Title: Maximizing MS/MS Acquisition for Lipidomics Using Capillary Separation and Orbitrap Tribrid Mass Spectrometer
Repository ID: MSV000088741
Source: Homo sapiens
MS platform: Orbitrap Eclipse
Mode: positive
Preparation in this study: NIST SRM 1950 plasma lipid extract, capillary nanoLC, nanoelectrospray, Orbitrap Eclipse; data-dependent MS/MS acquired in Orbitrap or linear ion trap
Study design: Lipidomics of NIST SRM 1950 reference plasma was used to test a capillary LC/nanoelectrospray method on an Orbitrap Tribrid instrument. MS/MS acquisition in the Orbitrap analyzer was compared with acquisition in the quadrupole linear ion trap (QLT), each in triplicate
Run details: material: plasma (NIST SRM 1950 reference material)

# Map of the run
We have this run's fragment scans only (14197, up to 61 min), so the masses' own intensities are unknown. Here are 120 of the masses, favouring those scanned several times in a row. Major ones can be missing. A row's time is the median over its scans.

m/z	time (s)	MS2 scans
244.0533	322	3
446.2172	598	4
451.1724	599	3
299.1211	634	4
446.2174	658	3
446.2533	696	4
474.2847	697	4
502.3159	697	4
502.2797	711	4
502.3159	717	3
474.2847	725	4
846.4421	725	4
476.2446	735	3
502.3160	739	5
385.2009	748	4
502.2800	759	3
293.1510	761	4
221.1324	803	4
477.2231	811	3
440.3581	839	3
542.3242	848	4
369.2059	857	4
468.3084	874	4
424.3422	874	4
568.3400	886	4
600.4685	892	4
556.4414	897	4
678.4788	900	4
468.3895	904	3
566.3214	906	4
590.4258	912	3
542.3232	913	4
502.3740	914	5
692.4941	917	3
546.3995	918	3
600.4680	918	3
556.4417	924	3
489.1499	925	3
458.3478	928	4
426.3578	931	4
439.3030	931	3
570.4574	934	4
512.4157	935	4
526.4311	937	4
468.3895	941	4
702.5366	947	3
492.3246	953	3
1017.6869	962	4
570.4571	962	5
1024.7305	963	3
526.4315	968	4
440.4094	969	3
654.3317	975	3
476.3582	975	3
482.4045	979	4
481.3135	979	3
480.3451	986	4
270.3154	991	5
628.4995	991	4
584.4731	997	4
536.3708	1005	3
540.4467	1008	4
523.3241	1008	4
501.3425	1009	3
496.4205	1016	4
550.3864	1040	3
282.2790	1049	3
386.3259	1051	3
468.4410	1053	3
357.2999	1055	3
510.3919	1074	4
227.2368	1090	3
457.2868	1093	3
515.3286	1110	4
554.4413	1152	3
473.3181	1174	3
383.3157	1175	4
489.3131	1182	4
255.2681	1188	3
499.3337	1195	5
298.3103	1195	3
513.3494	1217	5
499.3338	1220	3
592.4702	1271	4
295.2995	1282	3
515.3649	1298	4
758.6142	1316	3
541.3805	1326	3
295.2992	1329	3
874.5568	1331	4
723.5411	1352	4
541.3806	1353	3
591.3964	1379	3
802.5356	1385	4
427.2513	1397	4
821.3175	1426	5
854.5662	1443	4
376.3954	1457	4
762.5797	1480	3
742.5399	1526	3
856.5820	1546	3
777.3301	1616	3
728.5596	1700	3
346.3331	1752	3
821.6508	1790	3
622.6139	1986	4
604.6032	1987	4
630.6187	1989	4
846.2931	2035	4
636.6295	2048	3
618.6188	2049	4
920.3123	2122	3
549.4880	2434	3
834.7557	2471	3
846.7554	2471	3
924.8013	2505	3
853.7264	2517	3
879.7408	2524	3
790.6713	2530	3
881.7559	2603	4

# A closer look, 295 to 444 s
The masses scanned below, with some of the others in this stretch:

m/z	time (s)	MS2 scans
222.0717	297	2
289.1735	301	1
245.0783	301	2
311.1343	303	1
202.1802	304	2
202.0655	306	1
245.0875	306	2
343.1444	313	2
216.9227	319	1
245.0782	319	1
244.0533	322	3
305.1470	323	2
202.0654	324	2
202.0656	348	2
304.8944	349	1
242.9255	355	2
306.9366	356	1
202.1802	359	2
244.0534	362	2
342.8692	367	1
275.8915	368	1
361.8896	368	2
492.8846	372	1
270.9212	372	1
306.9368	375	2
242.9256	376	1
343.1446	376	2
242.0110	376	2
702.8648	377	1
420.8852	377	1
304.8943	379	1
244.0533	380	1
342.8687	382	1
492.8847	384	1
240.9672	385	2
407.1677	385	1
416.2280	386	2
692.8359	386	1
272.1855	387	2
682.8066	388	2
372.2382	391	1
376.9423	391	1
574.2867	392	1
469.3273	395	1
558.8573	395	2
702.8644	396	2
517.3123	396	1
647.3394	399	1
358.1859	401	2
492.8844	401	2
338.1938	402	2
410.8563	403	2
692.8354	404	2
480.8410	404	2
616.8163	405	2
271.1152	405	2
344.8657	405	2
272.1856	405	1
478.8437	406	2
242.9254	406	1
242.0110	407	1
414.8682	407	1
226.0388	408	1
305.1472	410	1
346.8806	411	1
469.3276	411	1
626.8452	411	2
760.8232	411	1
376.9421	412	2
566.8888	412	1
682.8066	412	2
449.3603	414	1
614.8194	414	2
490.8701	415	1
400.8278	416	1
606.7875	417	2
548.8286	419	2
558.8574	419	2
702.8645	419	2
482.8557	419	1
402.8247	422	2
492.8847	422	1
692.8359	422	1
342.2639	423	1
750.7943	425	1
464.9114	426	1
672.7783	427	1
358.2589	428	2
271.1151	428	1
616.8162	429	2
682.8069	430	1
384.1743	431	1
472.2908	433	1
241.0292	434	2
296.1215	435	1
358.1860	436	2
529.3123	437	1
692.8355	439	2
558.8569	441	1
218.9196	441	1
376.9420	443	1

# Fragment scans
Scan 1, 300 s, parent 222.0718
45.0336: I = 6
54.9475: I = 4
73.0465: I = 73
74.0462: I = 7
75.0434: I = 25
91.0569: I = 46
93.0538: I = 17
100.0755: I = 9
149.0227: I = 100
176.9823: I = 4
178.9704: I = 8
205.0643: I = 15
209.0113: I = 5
Fragments with one fitting formula: 100.0755 C5H10NO+, 93.0538 C3H9O3+, 75.0434 C3H7O2+, 45.0336 C2H5O+. No confident formula. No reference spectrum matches.

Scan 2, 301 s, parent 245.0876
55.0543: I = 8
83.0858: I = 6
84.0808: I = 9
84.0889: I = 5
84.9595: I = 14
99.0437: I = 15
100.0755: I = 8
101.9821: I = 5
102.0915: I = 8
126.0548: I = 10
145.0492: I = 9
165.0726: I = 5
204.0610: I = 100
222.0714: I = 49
Fragments with one fitting formula: 126.0548 C6H8NO2+, 100.0755 C5H10NO+, 99.0437 C5H7O2+. No confident formula. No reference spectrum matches.

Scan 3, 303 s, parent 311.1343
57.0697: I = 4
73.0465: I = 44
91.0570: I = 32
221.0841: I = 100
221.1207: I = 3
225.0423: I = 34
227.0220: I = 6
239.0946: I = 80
Likely siloxane background ion.

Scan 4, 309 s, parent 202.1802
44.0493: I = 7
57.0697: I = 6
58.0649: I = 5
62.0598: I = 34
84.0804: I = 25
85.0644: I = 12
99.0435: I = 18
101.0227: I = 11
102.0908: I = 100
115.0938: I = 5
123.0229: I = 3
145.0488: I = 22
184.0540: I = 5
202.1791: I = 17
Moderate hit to 4-Hydroxy-1-(2-hydroxyethyl)-2,2,6,6-tetramethylpiperidine, CC1(C)CC(O)CC(C)(C)N1CCO; C11H23NO2 as [M+H]+. The formula is firmer than the structure.
Peak formulas, by exact mass: m/z 202.1791 precursor; m/z 102.0908 C5H12NO+; m/z 85.0644 C5H9O+; m/z 84.0804 C5H10N+; m/z 62.0598 C2H8NO+; m/z 58.0649 C3H8N+; m/z 57.0697 C4H9+; m/z 44.0493 C2H6N+

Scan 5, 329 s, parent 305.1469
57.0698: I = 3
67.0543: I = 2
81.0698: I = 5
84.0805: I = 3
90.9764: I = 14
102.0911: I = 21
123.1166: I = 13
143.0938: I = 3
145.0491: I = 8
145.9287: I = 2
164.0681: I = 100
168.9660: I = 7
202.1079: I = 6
The ion is C14H22N2NaO4+.
Peak formulas, by exact mass: m/z 164.0681 C7H11NNaO2+; m/z 145.0491 C6H9O4+; m/z 123.1166 C9H15+; m/z 102.0911 C5H12NO+; m/z 81.0698 C6H9+

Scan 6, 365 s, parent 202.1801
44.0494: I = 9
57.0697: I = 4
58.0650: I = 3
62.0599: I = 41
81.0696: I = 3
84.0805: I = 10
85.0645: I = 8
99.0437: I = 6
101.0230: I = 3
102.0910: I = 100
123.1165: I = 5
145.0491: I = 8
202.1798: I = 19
Level 2: 4-Hydroxy-1-(2-hydroxyethyl)-2,2,6,6-tetramethylpiperidine | C11H23NO2 | [M+H]+ | CC1(C)CC(O)CC(C)(C)N1CCO.
Peak formulas, by exact mass: m/z 202.1798 precursor; m/z 123.1165 C9H15+; m/z 102.0910 C5H12NO+; m/z 85.0645 C5H9O+; m/z 84.0805 C5H10N+ tetrahydropyridinium (piperidine type); m/z 81.0696 C6H9+; m/z 62.0599 C2H8NO+; m/z 58.0650 C3H8N+; m/z 57.0697 C4H9+; m/z 44.0494 C2H6N+

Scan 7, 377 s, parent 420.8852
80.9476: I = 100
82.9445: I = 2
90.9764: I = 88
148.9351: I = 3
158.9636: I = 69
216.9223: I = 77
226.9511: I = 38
Likely inorganic or metal-containing ion.

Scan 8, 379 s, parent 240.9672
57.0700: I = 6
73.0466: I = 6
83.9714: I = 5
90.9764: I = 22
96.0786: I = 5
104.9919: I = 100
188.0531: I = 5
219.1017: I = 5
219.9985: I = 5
Reads as salt cluster ion (C4H3O4F3Na3+).

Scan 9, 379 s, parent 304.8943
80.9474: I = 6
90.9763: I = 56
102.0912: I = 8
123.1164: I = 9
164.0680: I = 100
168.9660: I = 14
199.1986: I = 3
Fragments with one fitting formula: 102.0912 C5H12NO+. No confident formula. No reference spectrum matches.

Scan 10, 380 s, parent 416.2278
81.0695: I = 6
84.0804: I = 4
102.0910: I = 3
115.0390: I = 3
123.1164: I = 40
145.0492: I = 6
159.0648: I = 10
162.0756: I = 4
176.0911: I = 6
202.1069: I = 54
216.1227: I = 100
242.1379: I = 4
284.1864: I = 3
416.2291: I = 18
C20H34NO8+; most likely C20H33NO8 as [M+H]+. No structure assigned.
Peak formulas, by exact mass: m/z 416.2291 precursor; m/z 242.1379 C12H20NO4+; m/z 216.1227 C10H18NO4+; m/z 202.1069 C9H16NO4+; m/z 176.0911 C7H14NO4+; m/z 159.0648 C7H11O4+; m/z 145.0492 C6H9O4+; m/z 123.1164 C9H15+; m/z 81.0695 C6H9+

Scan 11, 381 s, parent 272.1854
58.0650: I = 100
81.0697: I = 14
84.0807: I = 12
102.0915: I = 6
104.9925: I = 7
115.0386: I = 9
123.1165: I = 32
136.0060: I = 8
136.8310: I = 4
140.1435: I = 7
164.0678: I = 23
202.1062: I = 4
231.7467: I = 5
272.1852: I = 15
C14H26NO4+; most likely C14H25NO4 as [M+H]+. No structure assigned. Class: Fatty Acyls.
Peak formulas, by exact mass: m/z 272.1852 precursor; m/z 202.1062 C9H16NO4+ (loss of C5H10); m/z 140.1435 C9H18N+; m/z 123.1165 C9H15+; m/z 115.0386 C5H7O3+; m/z 102.0915 C5H12NO+; m/z 84.0807 C5H10N+; m/z 81.0697 C6H9+; m/z 58.0650 C3H8N+
Candidates for C14H25NO4 [M+H]+, with the chance of each: COC(=O)CCC(=O)OC1CC(C)(C)NC(C)(C)C1: 0.25; CC1(C)CC(OC(=O)CCCC(=O)O)CC(C)(C)N1: 0.23; CC(CC(=O)OC1CC(C)(C)NC(C)(C)C1)C(=O)O: 0.04; something else: 0.48

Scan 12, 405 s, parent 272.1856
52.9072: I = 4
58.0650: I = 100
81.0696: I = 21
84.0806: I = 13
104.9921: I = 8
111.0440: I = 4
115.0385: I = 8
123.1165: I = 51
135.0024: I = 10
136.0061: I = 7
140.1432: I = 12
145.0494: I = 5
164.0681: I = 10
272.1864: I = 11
C14H26NO4+; most likely C14H25NO4 as [M+H]+. No structure assigned. Class: Fatty Acyls.
Peak formulas, by exact mass: m/z 272.1864 precursor; m/z 145.0494 C6H9O4+; m/z 140.1432 C9H18N+; m/z 123.1165 C9H15+; m/z 115.0385 C5H7O3+; m/z 111.0440 C6H7O2+; m/z 84.0806 C5H10N+; m/z 81.0696 C6H9+; m/z 58.0650 C3H8N+
Candidates for C14H25NO4 [M+H]+, with the chance of each: COC(=O)CCC(=O)OC1CC(C)(C)NC(C)(C)C1: 0.25; CC1(C)CC(OC(=O)CCCC(=O)O)CC(C)(C)N1: 0.23; CC(CC(=O)OC1CC(C)(C)NC(C)(C)C1)C(=O)O: 0.04; something else: 0.48

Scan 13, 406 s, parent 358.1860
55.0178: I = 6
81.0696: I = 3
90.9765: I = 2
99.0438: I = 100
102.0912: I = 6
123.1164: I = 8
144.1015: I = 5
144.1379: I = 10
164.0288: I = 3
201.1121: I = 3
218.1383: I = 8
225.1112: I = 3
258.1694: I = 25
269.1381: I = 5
The ion is C17H28NO7+. Class: Carboxylic acids and derivatives.
Peak formulas, by exact mass: m/z 269.1381 C14H21O5+ (loss of C3H7NO2); m/z 258.1694 C13H24NO4+; m/z 218.1383 C10H20NO4+; m/z 123.1164 C9H15+; m/z 99.0438 C5H7O2+; m/z 55.0178 C3H3O+

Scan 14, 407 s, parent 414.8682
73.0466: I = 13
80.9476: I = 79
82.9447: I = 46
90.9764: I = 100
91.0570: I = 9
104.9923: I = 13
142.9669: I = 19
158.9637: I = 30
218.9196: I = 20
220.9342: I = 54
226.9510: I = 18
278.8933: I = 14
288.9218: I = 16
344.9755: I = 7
Likely inorganic or metal-containing ion.

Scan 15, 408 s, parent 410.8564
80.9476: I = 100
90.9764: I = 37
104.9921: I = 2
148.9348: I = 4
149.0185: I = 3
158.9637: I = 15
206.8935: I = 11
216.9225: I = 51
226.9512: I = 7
Likely inorganic or metal-containing ion.

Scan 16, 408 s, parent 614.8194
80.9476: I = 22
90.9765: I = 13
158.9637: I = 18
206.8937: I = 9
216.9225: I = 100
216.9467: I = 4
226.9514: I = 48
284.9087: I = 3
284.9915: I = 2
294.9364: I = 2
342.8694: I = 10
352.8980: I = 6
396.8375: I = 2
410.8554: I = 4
Likely inorganic or metal-containing ion.

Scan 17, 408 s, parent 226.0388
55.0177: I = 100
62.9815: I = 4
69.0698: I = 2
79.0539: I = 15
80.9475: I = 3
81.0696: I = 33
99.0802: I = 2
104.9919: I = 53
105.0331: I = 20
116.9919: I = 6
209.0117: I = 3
Fragments with one fitting formula: 81.0696 C6H9+, 79.0539 C6H7+, 55.0177 C3H3O+. No confident formula. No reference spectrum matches.

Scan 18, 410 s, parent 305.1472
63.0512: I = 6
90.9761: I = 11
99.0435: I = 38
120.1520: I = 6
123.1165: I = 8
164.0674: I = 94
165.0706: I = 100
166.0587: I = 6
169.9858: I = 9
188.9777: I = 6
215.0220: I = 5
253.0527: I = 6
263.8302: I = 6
The ion is C14H22N2NaO4+.
Peak formulas, by exact mass: m/z 164.0674 C7H11NNaO2+; m/z 123.1165 C9H15+; m/z 99.0435 C5H7O2+

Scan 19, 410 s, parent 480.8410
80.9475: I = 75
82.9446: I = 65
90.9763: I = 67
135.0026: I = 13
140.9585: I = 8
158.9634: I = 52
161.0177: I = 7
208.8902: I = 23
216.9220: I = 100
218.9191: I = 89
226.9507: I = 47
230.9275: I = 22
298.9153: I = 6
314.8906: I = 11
Likely inorganic or metal-containing ion.

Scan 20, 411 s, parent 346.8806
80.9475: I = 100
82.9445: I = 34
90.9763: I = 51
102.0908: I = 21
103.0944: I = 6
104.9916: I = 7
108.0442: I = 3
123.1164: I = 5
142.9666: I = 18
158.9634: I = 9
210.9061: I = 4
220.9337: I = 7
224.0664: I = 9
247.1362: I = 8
Likely inorganic or metal-containing ion.

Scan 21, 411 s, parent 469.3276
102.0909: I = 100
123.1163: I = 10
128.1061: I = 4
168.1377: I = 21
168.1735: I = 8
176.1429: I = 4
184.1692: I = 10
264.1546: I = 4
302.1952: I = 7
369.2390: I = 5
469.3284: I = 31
Ion formula probably C25H45N2O6+.
Peak formulas, by exact mass: m/z 469.3284 precursor; m/z 302.1952 C15H28NO5+; m/z 184.1692 C11H22NO+; m/z 168.1735 C11H22N+; m/z 168.1377 C10H18NO+; m/z 123.1163 C9H15+; m/z 102.0909 C5H12NO+

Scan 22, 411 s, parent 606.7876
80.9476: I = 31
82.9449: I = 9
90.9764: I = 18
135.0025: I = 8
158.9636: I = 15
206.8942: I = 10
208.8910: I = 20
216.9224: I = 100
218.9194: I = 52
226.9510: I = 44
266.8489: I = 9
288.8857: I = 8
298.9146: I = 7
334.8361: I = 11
Likely inorganic or metal-containing ion.

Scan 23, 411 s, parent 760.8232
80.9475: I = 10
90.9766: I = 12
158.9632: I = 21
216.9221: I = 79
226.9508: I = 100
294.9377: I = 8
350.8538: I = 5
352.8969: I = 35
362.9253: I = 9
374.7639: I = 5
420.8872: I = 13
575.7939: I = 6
Reads as salt cluster ion (C10H10O20ClNa12+).

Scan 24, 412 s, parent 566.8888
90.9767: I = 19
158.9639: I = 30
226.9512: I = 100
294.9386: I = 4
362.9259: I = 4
Likely salt cluster ion.

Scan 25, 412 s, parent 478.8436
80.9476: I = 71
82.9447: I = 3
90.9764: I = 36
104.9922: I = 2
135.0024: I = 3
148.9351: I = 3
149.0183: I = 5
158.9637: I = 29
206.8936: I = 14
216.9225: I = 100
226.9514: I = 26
Likely inorganic or metal-containing ion.

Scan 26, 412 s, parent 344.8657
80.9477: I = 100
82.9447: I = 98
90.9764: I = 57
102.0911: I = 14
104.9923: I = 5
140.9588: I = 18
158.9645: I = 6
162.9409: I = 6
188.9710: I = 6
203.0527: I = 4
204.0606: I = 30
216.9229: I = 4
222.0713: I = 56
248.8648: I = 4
Likely inorganic or metal-containing ion.

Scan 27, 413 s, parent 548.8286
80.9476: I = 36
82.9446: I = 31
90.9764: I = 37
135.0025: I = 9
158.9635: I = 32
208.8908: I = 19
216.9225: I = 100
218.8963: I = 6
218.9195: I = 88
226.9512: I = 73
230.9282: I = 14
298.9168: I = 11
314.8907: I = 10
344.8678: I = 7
Likely inorganic or metal-containing ion.

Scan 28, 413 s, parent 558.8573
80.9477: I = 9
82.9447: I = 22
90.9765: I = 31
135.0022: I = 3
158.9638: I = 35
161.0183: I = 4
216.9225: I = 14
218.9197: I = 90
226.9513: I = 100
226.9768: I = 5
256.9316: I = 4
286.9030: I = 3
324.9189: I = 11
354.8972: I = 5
Likely inorganic or metal-containing ion.

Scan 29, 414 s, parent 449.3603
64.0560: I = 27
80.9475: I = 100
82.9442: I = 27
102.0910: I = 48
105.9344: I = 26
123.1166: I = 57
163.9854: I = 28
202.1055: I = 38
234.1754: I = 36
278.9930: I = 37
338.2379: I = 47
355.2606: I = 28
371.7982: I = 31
The ion is C26H50NaO4+. This ion alone may not settle the call. Much of the strong signal is not assigned to this ion.

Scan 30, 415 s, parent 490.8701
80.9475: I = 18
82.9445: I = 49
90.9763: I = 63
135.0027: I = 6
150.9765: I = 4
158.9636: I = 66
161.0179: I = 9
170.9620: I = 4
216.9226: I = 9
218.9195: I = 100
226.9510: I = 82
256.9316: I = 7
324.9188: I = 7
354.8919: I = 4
Likely inorganic or metal-containing ion.

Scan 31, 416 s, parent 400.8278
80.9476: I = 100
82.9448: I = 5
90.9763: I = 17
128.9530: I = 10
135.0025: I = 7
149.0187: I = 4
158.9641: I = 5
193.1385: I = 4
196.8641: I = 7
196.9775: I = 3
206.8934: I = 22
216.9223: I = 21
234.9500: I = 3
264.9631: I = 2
Likely inorganic or metal-containing ion.

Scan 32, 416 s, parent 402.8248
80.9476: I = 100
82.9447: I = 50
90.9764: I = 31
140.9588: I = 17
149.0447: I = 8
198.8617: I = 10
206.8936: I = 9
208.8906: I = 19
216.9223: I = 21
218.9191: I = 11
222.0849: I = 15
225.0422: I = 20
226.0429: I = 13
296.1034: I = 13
Likely inorganic or metal-containing ion. This scan alone may not settle the call.

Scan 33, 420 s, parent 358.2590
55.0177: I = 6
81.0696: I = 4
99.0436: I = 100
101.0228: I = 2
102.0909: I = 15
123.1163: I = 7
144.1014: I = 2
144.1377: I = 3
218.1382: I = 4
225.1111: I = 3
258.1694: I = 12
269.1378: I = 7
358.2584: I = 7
Ion formula probably C19H36NO5+.
Peak formulas, by exact mass: m/z 358.2584 precursor; m/z 258.1694 C13H24NO4+; m/z 123.1163 C9H15+; m/z 102.0909 C5H12NO+; m/z 99.0436 C5H7O2+; m/z 55.0177 C3H3O+

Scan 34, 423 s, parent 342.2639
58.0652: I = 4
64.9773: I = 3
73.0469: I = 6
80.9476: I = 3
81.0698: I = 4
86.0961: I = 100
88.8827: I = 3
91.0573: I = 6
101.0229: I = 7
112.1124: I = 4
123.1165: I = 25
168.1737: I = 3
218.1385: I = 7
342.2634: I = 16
The ion is C19H36NO4+.
Peak formulas, by exact mass: m/z 342.2634 precursor; m/z 218.1385 C10H20NO4+; m/z 123.1165 C9H15+; m/z 101.0229 C4H5O3+; m/z 86.0961 C5H12N+; m/z 81.0698 C6H9+; m/z 58.0652 C3H8N+

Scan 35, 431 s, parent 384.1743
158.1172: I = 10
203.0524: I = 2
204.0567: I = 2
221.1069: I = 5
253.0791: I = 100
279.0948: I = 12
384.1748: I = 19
[M+H]+ of C21H25N3O2S: Quetiapine, OCCOCCN1CCN(C2=Nc3ccccc3Sc3ccccc32)CC1, or an isomer much like it. Class: Benzothiazepines.
Peak formulas, by exact mass: m/z 384.1748 precursor; m/z 279.0948 C17H15N2S+; m/z 253.0791 C15H13N2S+; m/z 221.1069 C15H13N2+; m/z 158.1172 C8H16NO2+
Candidates for C21H25N3O2S [M+H]+, with the chance of each: Quetiapine, OCCOCCN1CCN(C2=Nc3ccccc3Sc3ccccc32)CC1: 0.46; something else: 0.54

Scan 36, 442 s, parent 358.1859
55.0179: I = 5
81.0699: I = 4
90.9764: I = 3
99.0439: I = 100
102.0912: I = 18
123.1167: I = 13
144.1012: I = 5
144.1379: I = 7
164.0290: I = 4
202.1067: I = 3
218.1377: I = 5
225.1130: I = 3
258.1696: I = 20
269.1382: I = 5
The ion is C17H28NO7+. Class: Carboxylic acids and derivatives.
Peak formulas, by exact mass: m/z 269.1382 C14H21O5+ (loss of C3H7NO2); m/z 258.1696 C13H24NO4+; m/z 218.1377 C10H20NO4+; m/z 123.1167 C9H15+; m/z 99.0439 C5H7O2+; m/z 81.0699 C6H9+; m/z 55.0179 C3H3O+

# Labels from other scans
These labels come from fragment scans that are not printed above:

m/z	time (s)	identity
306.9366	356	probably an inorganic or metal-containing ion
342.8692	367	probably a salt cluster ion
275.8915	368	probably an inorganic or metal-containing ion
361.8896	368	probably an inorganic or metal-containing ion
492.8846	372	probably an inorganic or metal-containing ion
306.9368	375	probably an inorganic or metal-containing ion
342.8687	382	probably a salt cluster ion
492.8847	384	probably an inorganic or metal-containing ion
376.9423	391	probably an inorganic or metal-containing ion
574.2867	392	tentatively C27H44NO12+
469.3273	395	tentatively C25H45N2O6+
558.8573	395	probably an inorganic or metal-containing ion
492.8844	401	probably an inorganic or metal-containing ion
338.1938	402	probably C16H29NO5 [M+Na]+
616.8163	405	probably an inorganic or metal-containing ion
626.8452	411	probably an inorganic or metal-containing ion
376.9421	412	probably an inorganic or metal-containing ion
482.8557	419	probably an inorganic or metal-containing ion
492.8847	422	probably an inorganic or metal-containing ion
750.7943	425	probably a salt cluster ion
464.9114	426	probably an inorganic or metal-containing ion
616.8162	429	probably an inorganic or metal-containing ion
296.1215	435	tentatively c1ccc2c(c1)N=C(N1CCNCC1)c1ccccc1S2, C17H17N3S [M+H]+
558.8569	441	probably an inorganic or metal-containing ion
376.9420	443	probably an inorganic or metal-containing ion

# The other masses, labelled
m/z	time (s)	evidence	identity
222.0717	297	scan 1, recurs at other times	unassigned (perhaps background, or a peak's tail)
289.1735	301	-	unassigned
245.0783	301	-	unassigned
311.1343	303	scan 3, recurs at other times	probably a siloxane background ion (perhaps background, or a peak's tail)
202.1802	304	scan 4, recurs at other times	tentatively 4-Hydroxy-1-(2-hydroxyethyl)-2,2,6,6-tetramethylpiperidine or an isomer, C11H23NO2 [M+H]+, usually a lab contaminant (perhaps background, or a peak's tail)
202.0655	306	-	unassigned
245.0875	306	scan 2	unassigned
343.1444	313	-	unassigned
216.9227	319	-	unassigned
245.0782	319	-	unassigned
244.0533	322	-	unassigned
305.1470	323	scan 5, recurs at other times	C14H22N2NaO4+ (perhaps background, or a peak's tail)
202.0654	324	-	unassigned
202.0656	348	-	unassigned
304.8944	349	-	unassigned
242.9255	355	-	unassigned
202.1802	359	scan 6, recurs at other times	putatively 4-Hydroxy-1-(2-hydroxyethyl)-2,2,6,6-tetramethylpiperidine, C11H23NO2 [M+H]+, usually a lab contaminant (perhaps background, or a peak's tail)
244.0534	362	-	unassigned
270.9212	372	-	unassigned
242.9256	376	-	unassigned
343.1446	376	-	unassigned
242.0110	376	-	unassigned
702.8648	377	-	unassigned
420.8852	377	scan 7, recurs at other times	probably an inorganic or metal-containing ion (perhaps background, or a peak's tail)
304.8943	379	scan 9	unassigned
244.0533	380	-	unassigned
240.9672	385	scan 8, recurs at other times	probably a salt cluster ion (perhaps background, or a peak's tail)
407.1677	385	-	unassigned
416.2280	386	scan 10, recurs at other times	probably C20H33NO8 [M+H]+ (perhaps background, or a peak's tail)
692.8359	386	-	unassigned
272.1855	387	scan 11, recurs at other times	probably C14H25NO4 [M+H]+ (perhaps background, or a peak's tail)
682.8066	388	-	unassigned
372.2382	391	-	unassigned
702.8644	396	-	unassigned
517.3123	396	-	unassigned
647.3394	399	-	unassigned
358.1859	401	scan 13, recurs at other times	C17H28NO7+ (perhaps background, or a peak's tail)
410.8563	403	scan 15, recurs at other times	probably an inorganic or metal-containing ion (perhaps background, or a peak's tail)
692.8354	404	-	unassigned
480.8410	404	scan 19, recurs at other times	probably an inorganic or metal-containing ion (perhaps background, or a peak's tail)
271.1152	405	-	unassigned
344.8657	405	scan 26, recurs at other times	probably an inorganic or metal-containing ion (perhaps background, or a peak's tail)
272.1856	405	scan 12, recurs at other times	probably C14H25NO4 [M+H]+ (perhaps background, or a peak's tail)
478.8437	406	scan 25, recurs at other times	probably an inorganic or metal-containing ion (perhaps background, or a peak's tail)
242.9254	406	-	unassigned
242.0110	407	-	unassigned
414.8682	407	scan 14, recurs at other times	probably an inorganic or metal-containing ion (perhaps background, or a peak's tail)
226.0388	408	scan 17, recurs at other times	unassigned (perhaps background, or a peak's tail)
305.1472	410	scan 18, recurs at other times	C14H22N2NaO4+ (perhaps background, or a peak's tail)
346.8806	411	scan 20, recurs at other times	probably an inorganic or metal-containing ion (perhaps background, or a peak's tail)
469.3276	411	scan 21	tentatively C25H45N2O6+
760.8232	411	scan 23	probably a salt cluster ion
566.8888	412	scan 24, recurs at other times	probably a salt cluster ion (perhaps background, or a peak's tail)
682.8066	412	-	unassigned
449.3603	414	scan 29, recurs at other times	probably C26H50NaO4+ (the spectrum may be mixed) (perhaps background, or a peak's tail)
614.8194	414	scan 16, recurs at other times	probably an inorganic or metal-containing ion (perhaps background, or a peak's tail)
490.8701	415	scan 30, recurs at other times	probably an inorganic or metal-containing ion (perhaps background, or a peak's tail)
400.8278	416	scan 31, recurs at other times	probably an inorganic or metal-containing ion (perhaps background, or a peak's tail)
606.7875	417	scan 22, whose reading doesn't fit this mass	unassigned
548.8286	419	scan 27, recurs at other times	probably an inorganic or metal-containing ion (perhaps background, or a peak's tail)
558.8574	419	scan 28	probably an inorganic or metal-containing ion
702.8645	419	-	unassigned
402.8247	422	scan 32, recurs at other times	probably an inorganic or metal-containing ion (perhaps background, or a peak's tail)
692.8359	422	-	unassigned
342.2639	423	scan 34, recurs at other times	C19H36NO4+ (perhaps background, or a peak's tail)
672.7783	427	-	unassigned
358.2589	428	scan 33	tentatively C19H36NO5+
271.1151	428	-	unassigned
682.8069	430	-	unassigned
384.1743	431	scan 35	Quetiapine or an isomer, C21H25N3O2S [M+H]+
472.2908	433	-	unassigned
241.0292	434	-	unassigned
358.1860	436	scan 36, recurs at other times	C17H28NO7+ (perhaps background, or a peak's tail)
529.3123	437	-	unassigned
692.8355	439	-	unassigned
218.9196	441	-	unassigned